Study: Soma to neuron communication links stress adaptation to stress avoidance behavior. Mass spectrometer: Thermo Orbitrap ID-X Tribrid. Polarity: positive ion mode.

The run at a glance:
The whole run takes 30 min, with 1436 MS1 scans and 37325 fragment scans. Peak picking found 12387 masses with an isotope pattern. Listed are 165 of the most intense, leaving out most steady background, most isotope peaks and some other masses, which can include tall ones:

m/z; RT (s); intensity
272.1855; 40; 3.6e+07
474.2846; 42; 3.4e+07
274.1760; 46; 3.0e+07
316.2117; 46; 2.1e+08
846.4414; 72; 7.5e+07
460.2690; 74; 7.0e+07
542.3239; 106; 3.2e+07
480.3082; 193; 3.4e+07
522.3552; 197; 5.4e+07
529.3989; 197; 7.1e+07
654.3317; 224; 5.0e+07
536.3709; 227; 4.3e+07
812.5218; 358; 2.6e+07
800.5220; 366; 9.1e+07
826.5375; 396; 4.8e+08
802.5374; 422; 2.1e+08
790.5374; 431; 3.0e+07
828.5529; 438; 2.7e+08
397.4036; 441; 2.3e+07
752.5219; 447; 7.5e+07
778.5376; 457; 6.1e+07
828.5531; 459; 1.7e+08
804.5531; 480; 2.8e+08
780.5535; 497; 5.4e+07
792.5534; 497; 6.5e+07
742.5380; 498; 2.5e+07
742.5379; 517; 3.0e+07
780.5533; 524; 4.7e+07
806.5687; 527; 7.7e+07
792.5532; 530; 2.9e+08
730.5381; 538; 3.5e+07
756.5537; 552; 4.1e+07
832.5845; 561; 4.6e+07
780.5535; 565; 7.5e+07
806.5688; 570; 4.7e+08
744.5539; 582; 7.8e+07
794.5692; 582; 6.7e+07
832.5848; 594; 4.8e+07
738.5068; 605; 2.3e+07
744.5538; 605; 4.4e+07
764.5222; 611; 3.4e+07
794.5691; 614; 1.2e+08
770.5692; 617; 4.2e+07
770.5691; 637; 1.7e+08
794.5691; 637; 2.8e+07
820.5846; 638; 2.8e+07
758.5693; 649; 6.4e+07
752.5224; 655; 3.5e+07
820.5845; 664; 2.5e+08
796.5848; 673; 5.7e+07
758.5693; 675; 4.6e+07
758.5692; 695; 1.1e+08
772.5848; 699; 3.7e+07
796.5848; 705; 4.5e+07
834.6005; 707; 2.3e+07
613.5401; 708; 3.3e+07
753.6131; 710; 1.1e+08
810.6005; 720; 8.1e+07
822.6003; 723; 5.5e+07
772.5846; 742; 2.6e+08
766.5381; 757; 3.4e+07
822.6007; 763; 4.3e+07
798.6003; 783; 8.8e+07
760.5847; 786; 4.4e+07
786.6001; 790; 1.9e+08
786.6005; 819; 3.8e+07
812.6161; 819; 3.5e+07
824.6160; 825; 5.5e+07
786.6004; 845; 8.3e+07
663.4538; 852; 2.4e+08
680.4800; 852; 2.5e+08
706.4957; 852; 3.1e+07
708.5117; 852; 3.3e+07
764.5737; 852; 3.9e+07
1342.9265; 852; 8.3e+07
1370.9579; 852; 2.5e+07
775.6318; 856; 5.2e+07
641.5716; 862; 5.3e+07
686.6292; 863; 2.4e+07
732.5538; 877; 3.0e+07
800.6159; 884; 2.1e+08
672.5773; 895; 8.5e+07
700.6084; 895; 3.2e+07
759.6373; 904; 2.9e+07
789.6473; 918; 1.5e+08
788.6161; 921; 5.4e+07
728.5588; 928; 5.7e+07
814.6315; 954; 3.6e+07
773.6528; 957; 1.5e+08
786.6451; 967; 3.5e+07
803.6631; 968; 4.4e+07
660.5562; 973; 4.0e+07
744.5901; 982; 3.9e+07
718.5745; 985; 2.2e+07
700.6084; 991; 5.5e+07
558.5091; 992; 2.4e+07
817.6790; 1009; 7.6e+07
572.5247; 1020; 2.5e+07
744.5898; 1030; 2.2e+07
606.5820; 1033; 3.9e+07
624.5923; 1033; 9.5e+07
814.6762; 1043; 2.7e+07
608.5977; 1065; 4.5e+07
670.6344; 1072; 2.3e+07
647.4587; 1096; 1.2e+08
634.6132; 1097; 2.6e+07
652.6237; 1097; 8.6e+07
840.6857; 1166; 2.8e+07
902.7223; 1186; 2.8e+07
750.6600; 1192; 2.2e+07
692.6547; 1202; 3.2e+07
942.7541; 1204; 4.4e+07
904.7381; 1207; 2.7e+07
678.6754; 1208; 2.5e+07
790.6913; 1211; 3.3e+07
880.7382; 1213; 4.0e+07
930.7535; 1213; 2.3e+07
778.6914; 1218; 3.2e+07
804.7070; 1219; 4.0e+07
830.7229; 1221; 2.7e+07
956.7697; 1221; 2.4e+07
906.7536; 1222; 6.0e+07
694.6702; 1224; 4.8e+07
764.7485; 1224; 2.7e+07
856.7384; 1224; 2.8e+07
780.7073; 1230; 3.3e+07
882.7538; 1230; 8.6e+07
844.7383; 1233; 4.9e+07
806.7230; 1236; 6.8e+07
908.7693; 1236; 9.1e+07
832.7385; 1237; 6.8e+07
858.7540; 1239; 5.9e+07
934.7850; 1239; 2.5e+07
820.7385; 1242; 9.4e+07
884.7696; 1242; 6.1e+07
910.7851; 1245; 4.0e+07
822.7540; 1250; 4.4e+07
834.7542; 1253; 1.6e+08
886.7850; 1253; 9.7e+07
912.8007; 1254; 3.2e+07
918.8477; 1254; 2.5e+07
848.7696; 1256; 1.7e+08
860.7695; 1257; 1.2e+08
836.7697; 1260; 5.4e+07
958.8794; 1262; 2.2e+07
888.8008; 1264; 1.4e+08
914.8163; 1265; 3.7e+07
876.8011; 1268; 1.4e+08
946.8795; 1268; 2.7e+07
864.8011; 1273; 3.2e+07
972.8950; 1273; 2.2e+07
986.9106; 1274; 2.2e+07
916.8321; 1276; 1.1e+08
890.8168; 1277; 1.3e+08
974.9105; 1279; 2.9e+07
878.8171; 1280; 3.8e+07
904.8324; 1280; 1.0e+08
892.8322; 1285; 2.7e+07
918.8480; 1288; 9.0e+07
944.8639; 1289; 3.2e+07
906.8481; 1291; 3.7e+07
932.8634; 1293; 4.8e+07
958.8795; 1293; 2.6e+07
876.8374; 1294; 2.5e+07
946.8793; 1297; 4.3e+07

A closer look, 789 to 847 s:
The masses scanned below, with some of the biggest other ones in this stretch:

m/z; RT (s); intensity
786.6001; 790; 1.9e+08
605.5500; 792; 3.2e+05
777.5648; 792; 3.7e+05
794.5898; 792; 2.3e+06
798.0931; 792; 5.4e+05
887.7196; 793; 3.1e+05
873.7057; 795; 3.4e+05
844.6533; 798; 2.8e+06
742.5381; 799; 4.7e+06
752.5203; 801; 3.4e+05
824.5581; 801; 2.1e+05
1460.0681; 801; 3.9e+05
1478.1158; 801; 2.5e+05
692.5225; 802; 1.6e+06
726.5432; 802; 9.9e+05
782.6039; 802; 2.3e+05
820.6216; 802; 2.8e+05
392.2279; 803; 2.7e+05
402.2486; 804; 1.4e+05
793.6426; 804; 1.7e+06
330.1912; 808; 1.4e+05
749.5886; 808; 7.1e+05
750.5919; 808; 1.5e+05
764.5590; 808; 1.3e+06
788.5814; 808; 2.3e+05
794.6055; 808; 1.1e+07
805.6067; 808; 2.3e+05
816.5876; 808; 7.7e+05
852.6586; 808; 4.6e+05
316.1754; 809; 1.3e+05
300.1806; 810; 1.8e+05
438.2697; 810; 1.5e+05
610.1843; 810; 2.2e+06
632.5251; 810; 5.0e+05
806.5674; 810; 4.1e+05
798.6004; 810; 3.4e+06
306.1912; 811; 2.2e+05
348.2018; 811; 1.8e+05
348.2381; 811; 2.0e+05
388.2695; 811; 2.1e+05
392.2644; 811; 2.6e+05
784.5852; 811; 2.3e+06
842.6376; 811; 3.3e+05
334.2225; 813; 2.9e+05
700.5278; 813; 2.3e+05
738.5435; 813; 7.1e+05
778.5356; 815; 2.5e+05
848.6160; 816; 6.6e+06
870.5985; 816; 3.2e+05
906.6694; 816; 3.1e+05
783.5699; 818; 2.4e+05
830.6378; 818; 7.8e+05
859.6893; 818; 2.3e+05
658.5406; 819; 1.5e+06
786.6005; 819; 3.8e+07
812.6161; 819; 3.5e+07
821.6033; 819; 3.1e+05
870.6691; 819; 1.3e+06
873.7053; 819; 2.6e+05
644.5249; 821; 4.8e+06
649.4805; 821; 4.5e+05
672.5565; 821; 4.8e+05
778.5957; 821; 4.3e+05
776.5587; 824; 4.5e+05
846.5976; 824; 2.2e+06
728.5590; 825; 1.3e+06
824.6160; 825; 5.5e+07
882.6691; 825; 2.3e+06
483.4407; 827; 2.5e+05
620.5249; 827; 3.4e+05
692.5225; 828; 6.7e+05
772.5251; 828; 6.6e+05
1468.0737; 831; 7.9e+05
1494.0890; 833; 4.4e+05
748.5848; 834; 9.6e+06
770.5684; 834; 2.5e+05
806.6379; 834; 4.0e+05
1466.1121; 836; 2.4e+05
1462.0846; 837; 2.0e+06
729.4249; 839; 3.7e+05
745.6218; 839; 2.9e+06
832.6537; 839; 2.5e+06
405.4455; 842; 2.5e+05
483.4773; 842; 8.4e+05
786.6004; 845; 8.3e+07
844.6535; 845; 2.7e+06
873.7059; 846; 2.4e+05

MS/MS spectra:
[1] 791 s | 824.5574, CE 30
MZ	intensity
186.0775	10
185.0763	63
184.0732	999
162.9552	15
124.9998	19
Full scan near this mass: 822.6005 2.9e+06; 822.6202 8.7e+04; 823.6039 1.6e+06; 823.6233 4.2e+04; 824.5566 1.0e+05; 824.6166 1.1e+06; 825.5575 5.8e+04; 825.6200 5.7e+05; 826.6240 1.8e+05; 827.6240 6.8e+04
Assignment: Probably PC 36:2, C44H84NO8P, as [M+K]+. Another ion of the same compound would help confirm this. (p = 0.76) The spectrum may be mixed.

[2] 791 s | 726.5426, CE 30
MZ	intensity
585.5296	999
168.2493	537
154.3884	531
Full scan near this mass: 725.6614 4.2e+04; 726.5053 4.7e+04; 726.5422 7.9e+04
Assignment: Ion formula C41H77NO7P+; adduct and structure open. A better scan would help confirm this. Much of the strong signal is not assigned to this ion.

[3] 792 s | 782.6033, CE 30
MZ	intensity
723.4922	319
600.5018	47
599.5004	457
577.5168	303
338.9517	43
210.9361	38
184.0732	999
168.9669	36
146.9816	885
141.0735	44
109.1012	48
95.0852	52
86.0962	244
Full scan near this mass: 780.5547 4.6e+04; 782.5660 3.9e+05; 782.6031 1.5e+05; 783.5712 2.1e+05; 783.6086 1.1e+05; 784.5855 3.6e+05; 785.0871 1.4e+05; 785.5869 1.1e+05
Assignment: Fragments with one fitting formula: 95.0852 C7H11+, 86.0962 C5H12N+. The spectrum may be mixed.

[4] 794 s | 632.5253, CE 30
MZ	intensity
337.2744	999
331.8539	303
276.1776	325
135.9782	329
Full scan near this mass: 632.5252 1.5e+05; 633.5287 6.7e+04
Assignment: Best ion formula, uncertain: C39H70NO5+.

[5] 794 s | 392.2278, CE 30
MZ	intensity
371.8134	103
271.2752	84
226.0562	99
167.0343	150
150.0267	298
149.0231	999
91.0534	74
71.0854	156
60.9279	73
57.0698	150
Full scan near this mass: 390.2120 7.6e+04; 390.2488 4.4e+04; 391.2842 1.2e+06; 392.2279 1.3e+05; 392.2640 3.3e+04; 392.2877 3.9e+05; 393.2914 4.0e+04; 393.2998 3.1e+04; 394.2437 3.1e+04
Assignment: Best ion formula, uncertain: C18H34NO8+. The call may need more than this one scan. (p = 0.73) The spectrum may be mixed.
Fragment ions:
- m/z 226.0562 C6H12NO8+ (C12H22 lost)
- m/z 167.0343 C8H7O4+
- m/z 149.0231 C8H5O3+
- m/z 91.0534 C7H7+
- m/z 71.0854 C5H11+
- m/z 57.0698 C4H9+

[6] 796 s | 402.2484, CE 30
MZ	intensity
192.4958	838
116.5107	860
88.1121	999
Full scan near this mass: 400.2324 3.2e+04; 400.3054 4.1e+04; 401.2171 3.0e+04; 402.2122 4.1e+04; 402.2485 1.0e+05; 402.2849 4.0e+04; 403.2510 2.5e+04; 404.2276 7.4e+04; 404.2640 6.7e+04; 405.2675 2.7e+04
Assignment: Best ion formula, uncertain: C20H36NO7+. Another ion of the same compound would help confirm this. Much of the strong signal is not assigned to this ion.

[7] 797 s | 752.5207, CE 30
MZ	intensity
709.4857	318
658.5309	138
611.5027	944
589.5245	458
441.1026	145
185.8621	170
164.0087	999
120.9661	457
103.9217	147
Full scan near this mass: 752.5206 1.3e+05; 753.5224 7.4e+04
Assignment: C40H76NNaO8P+; most likely C40H76NO8P as [M+Na]+. No structure assigned. (p = 0.95). Likely class: Glycerophospholipids.
Fragment ions:
- m/z 164.0087 C2H8NNaO4P+

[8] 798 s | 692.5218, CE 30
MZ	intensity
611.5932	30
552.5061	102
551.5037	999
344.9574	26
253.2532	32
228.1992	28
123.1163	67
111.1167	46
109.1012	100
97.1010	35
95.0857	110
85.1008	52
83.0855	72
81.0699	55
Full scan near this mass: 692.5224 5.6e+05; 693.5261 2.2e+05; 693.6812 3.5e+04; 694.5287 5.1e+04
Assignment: phosphatidylethanolamine; PE 32:0; C37H74NO8P; [M+H]+.
Fragment ions:
- m/z 551.5037 C35H67O4+ (C2H8NO4P lost)
- m/z 123.1163 C9H15+
- m/z 111.1167 C8H15+
- m/z 109.1012 C8H13+
- m/z 95.0857 C7H11+
- m/z 85.1008 C6H13+
- m/z 83.0855 C6H11+
- m/z 81.0699 C6H9+

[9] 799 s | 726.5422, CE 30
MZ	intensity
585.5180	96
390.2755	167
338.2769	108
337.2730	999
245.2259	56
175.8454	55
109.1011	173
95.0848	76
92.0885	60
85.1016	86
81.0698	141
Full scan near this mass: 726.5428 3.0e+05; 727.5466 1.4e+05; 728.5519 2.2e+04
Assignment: C41H77NO7P+; most likely C41H76NO7P as [M+H]+. No structure assigned. (p = 0.94). Likely class: Glycerophospholipids.
Fragment ions:
- m/z 390.2755 C20H41NO4P+
- m/z 337.2730 C21H37O3+
- m/z 245.2259 C18H29+
- m/z 109.1011 C8H13+
- m/z 95.0848 C7H11+
- m/z 85.1016 C6H13+
- m/z 81.0698 C6H9+

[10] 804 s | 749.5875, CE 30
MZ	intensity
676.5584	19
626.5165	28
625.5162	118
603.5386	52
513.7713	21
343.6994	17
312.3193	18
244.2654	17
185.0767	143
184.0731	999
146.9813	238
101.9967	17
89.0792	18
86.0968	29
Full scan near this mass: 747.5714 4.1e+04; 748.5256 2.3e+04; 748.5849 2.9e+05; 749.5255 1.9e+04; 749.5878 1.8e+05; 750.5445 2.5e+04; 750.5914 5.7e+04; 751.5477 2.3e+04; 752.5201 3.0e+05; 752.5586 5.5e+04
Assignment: Probably PC 33:0, C41H82NO8P, as [M+H]+. The selected precursor is its M+1 isotope peak. (p = 0.70)

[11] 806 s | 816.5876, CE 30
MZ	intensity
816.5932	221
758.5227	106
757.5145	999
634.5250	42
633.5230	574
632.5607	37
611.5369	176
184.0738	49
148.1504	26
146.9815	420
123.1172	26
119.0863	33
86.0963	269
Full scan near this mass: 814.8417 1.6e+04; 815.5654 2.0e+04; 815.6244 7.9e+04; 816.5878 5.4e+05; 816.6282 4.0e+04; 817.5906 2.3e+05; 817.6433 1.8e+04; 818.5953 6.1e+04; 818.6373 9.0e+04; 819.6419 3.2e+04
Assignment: C46H84NNaO7P+; most likely C46H84NO7P as [M+Na]+. No structure assigned. (p = 0.92). Likely class: Glycerophospholipids.
Fragment ions:
- m/z 816.5932 precursor
- m/z 758.5227 C43H76NaO7P+•
- m/z 757.5145 C43H75NaO7P+ (C3H9N lost)
- m/z 633.5230 C43H69O3+
- m/z 146.9815 C2H5NaO4P+
- m/z 86.0963 C5H12N+

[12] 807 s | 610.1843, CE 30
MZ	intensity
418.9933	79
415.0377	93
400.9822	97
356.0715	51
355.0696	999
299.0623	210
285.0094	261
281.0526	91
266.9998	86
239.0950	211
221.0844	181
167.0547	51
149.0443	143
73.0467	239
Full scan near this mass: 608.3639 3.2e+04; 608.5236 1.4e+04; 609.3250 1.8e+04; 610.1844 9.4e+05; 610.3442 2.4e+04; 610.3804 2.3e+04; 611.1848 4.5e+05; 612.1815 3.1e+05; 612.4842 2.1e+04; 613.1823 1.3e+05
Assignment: Reads as siloxane background ion. (p = 0.95)

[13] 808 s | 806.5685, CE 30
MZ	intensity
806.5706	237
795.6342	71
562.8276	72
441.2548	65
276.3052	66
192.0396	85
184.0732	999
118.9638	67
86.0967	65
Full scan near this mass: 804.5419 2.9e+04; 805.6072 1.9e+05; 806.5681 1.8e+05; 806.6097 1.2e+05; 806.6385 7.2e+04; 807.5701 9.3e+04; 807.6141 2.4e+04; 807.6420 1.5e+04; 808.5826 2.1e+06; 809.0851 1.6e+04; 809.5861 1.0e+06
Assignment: Ion formula C44H82NNaO8P+; adduct and structure open. (p = 0.92). Likely class: Glycerophospholipids. Another ion of the same compound would help confirm this.
Fragment ions:
- m/z 806.5706 precursor
- m/z 192.0396 C4H12NNaO4P+
- m/z 86.0967 C5H12N+

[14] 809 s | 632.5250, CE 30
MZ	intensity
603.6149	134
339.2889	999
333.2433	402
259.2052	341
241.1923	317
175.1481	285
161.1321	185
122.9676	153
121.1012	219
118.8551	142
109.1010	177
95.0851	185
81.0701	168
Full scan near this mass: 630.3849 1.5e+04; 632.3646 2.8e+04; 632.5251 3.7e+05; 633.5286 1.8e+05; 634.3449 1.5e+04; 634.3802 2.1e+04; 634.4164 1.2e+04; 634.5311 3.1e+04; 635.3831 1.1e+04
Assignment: Best ion formula, uncertain: C39H70NO5+.
Fragment ions:
- m/z 339.2889 C21H39O3+
- m/z 259.2052 C18H27O+
- m/z 175.1481 C13H19+
- m/z 161.1321 C12H17+
- m/z 121.1012 C9H13+
- m/z 109.1010 C8H13+
- m/z 95.0851 C7H11+
- m/z 81.0701 C6H9+

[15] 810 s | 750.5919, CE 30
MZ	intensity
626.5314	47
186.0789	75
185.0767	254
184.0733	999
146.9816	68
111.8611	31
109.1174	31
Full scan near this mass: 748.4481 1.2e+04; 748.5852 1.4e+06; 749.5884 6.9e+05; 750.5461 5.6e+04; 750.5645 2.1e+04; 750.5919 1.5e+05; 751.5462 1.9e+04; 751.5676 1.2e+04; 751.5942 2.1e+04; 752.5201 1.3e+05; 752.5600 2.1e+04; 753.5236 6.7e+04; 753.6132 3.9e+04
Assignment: Probably PC 33:0, C41H82NO8P, as [M+H]+. The selected precursor is its M+2 isotope peak. (p = 0.82)

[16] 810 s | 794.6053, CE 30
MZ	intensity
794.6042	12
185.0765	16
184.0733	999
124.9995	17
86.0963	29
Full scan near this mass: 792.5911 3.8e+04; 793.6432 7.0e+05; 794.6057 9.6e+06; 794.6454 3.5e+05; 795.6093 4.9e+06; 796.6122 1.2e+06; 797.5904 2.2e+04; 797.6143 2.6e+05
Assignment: Comes out with scan 11, and together they fit one molecule, C46H84NO7P, as [M+Na]+ there and [M+H]+ here. The ion is then C46H85NO7P+.
Fragment ions:
- m/z 794.6042 precursor
- m/z 184.0733 C5H15NO4P+

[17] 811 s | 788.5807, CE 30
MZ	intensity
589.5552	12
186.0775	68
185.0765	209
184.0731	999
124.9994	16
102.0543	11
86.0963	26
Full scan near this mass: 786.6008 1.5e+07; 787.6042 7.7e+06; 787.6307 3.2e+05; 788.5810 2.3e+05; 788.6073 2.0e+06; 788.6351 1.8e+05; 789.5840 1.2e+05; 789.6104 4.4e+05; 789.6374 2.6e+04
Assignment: Best ion formula, uncertain: C43H83NO9P+. The spectrum may be mixed.
Fragment ions:
- m/z 184.0731 C5H15NO4P+

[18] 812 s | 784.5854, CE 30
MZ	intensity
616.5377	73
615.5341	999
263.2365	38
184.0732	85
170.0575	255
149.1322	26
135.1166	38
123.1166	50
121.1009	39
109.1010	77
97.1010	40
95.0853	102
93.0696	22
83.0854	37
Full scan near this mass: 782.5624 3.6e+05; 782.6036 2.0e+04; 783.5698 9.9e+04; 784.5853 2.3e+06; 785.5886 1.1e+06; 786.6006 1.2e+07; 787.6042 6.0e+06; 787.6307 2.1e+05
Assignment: C44H83NO8P+; most likely C44H82NO8P as [M+H]+. No structure assigned. (p = 0.97). Likely class: Glycerophospholipids.
Fragment ions:
- m/z 615.5341 C40H71O4+ (C4H12NO4P lost)
- m/z 184.0732 C5H15NO4P+
- m/z 170.0575 C4H13NO4P+
- m/z 123.1166 C9H15+
- m/z 109.1010 C8H13+
- m/z 97.1010 C7H13+
- m/z 95.0853 C7H11+
Structure candidates for C44H82NO8P [M+H]+, most likely first:
- 0.10 CCCCCC=CCC=CCCCCCCCC(=O)OCC(COP(=O)(O)OCCN(C)C)OC(=O)CCCCCCCCC=CCCCCCCCC (in silico)
- 0.90 other

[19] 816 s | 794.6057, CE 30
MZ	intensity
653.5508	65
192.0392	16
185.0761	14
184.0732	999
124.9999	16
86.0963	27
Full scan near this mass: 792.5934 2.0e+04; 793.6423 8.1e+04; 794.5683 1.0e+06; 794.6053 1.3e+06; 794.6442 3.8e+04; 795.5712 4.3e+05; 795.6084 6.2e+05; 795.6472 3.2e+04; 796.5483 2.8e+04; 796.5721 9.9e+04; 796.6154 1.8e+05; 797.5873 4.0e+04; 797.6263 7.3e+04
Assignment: Appears at about the same time as scan 11, and together they fit one molecule, C46H84NO7P, as [M+Na]+ there and [M+H]+ here. [M+H]+ of PC O-38:5, C46H84NO7P (rule-based lipid annotation).
Fragment ions:
- m/z 653.5508 C43H73O4+
- m/z 184.0732 C5H15NO4P+

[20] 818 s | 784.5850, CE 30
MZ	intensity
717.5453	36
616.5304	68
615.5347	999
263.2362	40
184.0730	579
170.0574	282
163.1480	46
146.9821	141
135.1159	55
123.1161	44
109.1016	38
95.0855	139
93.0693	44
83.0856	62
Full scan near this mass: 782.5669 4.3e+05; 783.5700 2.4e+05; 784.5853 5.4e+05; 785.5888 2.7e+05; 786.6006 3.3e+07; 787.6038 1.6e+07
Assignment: C44H83NO8P+; most likely C44H82NO8P as [M+H]+. No structure assigned. (p = 0.99).
Fragment ions:
- m/z 616.5304 C39H70NO4+ (C5H13O4P lost)
- m/z 615.5347 C40H71O4+ (C4H12NO4P lost)
- m/z 263.2362 C18H31O+
- m/z 184.0730 C5H15NO4P+
- m/z 170.0574 C4H13NO4P+
- m/z 163.1480 C12H19+
- m/z 135.1159 C10H15+
- m/z 123.1161 C9H15+
- m/z 95.0855 C7H11+
- m/z 93.0693 C7H9+
- m/z 83.0856 C6H11+
Structure candidates for C44H82NO8P [M+H]+, most likely first:
- 0.10 CCCCCC=CCC=CCCCCCCCC(=O)OCC(COP(=O)(O)OCCN(C)C)OC(=O)CCCCCCCCC=CCCCCCCCC (in silico)
- 0.90 other

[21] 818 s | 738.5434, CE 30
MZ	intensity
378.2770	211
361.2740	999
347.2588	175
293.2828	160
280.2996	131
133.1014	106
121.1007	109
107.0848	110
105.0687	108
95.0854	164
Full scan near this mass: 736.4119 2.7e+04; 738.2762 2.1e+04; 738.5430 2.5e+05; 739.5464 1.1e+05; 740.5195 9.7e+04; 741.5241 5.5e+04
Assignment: Ion formula C42H77NO7P+; adduct and structure open. (p = 1.00).
Fragment ions:
- m/z 378.2770 C19H41NO4P+
- m/z 361.2740 C23H37O3+
- m/z 293.2828 C20H37O+
- m/z 280.2996 C19H38N+
- m/z 133.1014 C10H13+
- m/z 121.1007 C9H13+
- m/z 107.0848 C8H11+
- m/z 105.0687 C8H9+
- m/z 95.0854 C7H11+

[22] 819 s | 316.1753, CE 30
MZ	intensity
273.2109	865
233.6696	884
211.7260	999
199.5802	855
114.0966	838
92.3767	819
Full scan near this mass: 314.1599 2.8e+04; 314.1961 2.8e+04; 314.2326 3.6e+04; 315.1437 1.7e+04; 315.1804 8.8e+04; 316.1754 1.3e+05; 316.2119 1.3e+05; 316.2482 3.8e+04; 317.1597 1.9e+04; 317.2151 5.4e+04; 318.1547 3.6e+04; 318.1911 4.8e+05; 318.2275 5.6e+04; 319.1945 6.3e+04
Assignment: Best ion formula, uncertain: C15H26NO6+. Another ion of the same compound would help confirm this. Much of the strong signal is not assigned to this ion. The spectrum may be mixed.

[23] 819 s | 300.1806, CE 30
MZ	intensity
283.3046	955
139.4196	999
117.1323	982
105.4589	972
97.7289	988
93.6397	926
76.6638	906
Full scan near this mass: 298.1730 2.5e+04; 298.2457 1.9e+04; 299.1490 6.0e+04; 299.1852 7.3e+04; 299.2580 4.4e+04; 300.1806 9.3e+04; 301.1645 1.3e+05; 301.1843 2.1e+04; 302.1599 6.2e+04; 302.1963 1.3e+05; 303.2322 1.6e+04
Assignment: Best ion formula, uncertain: C15H26NO5+. Another ion of the same compound would help confirm this. Much of the strong signal is not assigned to this ion.

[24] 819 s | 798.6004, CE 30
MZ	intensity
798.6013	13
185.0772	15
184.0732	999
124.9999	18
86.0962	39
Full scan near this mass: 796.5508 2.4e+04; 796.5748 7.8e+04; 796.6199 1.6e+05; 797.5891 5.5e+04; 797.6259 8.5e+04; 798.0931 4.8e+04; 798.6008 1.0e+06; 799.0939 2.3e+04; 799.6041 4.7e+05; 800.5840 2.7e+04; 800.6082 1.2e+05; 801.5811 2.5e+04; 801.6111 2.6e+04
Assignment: Best ion formula, uncertain: C45H85NO8P+.
Fragment ions:
- m/z 798.6013 precursor
- m/z 184.0732 C5H15NO4P+

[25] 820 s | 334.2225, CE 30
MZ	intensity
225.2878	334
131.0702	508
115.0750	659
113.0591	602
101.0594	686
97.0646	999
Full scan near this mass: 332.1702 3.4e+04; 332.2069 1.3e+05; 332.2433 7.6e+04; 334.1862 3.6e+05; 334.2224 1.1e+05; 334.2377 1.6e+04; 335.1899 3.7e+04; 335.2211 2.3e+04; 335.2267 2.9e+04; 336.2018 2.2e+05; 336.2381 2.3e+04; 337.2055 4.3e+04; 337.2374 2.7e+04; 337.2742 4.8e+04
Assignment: Ion formula C16H32NO6+; adduct and structure open. (p = 0.95).
Fragment ions:
- m/z 131.0702 C6H11O3+
- m/z 115.0750 C6H11O2+
- m/z 113.0591 C6H9O2+
- m/z 101.0594 C5H9O2+
- m/z 97.0646 C6H9O+

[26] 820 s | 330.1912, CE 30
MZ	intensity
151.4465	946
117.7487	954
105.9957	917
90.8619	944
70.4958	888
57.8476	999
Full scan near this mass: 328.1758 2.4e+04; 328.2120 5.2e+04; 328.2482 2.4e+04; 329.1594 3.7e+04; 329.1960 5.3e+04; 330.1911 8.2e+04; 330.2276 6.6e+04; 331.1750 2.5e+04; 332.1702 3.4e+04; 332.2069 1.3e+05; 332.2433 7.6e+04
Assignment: Best ion formula, uncertain: C16H28NO6+. A better scan would help confirm this. Much of the strong signal is not assigned to this ion.

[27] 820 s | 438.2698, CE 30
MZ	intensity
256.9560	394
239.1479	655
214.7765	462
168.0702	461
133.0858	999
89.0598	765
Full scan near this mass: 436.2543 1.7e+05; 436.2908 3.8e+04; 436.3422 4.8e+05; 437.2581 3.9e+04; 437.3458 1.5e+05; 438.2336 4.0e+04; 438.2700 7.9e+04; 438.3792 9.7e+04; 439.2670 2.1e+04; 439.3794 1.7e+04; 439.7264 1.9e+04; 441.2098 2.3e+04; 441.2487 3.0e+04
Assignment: Best ion formula, uncertain: C20H40NO9+. A better scan would help confirm this. (p = 0.72) The spectrum may be mixed.
Fragment ions:
- m/z 239.1479 C10H23O6+ (C10H17NO3 lost)
- m/z 133.0858 C6H13O3+
- m/z 89.0598 C4H9O2+

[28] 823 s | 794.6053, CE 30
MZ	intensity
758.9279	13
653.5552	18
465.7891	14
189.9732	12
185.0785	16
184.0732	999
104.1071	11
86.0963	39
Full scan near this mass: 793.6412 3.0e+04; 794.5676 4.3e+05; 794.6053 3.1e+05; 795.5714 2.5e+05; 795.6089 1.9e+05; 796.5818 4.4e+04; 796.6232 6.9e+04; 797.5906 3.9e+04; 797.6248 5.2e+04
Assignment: This mass peaks at the same time as that of scan 11, and together they fit one molecule, C46H84NO7P, as [M+Na]+ there and [M+H]+ here. So this ion is probably C46H85NO7P+.
Fragment ions:
- m/z 184.0732 C5H15NO4P+

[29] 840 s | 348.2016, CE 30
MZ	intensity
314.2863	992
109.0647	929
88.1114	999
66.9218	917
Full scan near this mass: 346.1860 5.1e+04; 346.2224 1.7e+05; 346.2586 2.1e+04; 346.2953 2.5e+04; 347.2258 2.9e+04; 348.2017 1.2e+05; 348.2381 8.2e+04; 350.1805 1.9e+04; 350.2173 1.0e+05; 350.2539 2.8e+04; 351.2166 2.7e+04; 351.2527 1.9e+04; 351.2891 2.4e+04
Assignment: Best ion formula, uncertain: C16H30NO7+. Another ion of the same compound would help confirm this. (p = 0.69).
Fragment ions:
- m/z 109.0647 C7H9O+
- m/z 88.1114 C5H14N+

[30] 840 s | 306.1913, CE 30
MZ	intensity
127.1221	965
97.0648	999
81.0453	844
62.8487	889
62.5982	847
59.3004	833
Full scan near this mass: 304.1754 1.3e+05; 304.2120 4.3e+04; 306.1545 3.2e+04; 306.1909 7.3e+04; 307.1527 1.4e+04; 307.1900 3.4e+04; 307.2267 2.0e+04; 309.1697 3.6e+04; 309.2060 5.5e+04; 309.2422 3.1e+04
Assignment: Best ion formula, uncertain: C14H28NO6+. A better scan would help confirm this. Much of the strong signal is not assigned to this ion.

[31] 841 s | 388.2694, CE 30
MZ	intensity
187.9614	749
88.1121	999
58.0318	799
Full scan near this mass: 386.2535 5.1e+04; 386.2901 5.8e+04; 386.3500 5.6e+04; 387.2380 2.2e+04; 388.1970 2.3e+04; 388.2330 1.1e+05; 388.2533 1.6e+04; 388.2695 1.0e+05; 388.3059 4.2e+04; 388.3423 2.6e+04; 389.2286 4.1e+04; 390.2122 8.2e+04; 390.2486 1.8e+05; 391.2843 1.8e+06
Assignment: Best ion formula, uncertain: C20H38NO6+. A better scan would help confirm this. The spectrum may be mixed.

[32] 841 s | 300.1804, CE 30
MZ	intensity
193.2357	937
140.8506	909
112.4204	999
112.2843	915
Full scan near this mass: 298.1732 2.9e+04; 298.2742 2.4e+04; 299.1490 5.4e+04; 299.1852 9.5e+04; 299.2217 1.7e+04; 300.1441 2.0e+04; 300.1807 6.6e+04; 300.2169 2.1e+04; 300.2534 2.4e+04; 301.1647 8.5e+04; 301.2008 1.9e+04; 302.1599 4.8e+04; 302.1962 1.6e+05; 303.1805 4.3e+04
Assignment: Best ion formula, uncertain: C15H26NO5+. Another ion of the same compound would help confirm this. Much of the strong signal is not assigned to this ion.

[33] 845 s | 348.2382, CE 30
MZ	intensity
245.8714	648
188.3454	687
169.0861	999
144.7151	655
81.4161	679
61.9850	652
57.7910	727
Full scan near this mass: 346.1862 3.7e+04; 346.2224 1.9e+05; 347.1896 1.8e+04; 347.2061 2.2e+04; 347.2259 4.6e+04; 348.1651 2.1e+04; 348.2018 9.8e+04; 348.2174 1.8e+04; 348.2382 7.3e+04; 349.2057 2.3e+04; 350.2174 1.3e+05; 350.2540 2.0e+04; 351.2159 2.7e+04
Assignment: Best ion formula, uncertain: C17H34NO6+. Another ion of the same compound would help confirm this. Much of the strong signal is not assigned to this ion. The spectrum may be mixed.

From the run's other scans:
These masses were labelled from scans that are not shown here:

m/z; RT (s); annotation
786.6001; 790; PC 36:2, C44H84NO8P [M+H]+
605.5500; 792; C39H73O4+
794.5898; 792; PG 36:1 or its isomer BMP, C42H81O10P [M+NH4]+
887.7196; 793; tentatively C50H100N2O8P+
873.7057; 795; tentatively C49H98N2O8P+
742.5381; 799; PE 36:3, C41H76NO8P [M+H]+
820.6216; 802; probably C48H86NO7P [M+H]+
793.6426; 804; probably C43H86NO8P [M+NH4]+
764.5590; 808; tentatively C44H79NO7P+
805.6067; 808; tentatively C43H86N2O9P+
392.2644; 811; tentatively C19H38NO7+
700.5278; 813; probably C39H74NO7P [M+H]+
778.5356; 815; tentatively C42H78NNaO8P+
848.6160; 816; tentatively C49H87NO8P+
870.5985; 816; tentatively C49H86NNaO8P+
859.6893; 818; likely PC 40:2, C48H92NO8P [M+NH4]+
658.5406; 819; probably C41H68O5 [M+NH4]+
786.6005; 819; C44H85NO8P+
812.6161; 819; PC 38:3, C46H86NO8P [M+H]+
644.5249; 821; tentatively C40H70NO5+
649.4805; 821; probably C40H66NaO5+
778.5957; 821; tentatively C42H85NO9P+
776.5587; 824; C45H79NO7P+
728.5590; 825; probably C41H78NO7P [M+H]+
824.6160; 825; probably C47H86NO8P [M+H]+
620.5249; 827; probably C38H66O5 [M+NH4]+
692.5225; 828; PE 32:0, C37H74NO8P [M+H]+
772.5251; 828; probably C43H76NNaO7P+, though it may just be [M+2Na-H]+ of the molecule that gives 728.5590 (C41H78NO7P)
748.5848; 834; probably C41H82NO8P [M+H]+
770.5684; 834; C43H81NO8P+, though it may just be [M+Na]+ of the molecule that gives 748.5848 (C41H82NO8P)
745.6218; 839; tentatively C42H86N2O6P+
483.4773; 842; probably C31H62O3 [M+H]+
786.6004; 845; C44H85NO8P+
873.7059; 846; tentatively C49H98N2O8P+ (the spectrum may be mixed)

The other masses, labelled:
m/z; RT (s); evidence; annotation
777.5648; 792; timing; probably [M+H]+ of the molecule that gives 794.5898 (PG 36:1 or its isomer BMP)
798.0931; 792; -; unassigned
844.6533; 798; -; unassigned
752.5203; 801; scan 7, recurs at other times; probably C40H76NO8P [M+Na]+ (perhaps background, or a peak's tail)
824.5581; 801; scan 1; likely PC 36:2, C44H84NO8P [M+K]+ (the spectrum may be mixed)
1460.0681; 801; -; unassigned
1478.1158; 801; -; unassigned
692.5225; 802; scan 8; PE 32:0, C37H74NO8P [M+H]+
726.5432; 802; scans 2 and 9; probably C41H76NO7P [M+H]+
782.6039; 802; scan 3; unassigned
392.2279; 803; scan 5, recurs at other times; tentatively C18H34NO8+ (the spectrum may be mixed) (perhaps background, or a peak's tail)
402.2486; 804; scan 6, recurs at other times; tentatively C20H36NO7+ (the spectrum may be mixed) (perhaps background, or a peak's tail)
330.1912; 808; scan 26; tentatively C16H28NO6+ (the spectrum may be mixed)
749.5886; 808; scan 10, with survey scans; probably an isotope peak of 748.5854
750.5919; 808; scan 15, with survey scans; probably an isotope peak of 748.5854
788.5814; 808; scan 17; tentatively C43H83NO9P+ (the spectrum may be mixed)
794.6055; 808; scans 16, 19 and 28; PC O-38:5, C46H84NO7P [M+H]+
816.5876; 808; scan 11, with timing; probably [M+Na]+ of the molecule that gives 794.6055 (PC O-38:5)
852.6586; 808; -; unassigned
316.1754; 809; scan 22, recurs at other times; tentatively C15H26NO6+ (the spectrum may be mixed) (perhaps background, or a peak's tail)
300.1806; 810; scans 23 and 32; tentatively C15H26NO5+ (the spectrum may be mixed)
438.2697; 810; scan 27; tentatively C20H40NO9+ (the spectrum may be mixed)
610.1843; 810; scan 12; probably a siloxane background ion
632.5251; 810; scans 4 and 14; tentatively C39H70NO5+
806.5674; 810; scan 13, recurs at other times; probably C44H82NNaO8P+ (perhaps background, or a peak's tail)
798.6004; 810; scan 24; tentatively C45H85NO8P+
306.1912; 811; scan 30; tentatively C14H28NO6+ (the spectrum may be mixed)
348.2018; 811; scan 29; tentatively C16H30NO7+
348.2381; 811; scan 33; tentatively C17H34NO6+ (the spectrum may be mixed)
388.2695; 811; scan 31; tentatively C20H38NO6+ (the spectrum may be mixed)
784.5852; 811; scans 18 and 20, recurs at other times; probably C44H82NO8P [M+H]+ (perhaps background, or a peak's tail)
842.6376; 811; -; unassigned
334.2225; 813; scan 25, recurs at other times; C16H32NO6+ (perhaps background, or a peak's tail)
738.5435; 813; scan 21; C42H77NO7P+
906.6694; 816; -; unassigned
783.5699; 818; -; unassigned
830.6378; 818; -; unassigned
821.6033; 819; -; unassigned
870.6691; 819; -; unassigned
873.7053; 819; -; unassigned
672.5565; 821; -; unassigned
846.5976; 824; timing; probably [M+Na]+ of the molecule that gives 824.6160 (C47H86NO8P)
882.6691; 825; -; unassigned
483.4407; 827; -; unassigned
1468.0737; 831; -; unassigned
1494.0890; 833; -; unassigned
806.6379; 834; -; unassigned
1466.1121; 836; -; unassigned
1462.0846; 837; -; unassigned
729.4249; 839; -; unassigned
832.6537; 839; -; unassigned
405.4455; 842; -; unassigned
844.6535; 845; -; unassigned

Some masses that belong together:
- At 792 s, 2 masses probably come from one molecule, PG 36:1 or its isomer BMP (C42H81O10P): 794.5898 [M+NH4]+ and 777.5648 [M+H]+.
- At 808 s, 2 masses probably come from one molecule, PC O-38:5 (C46H84NO7P): 794.6055 [M+H]+ and 816.5876 [M+Na]+.
- At 825 s, 2 masses probably come from one molecule, C47H86NO8P: 824.6160 [M+H]+ and 846.5976 [M+Na]+.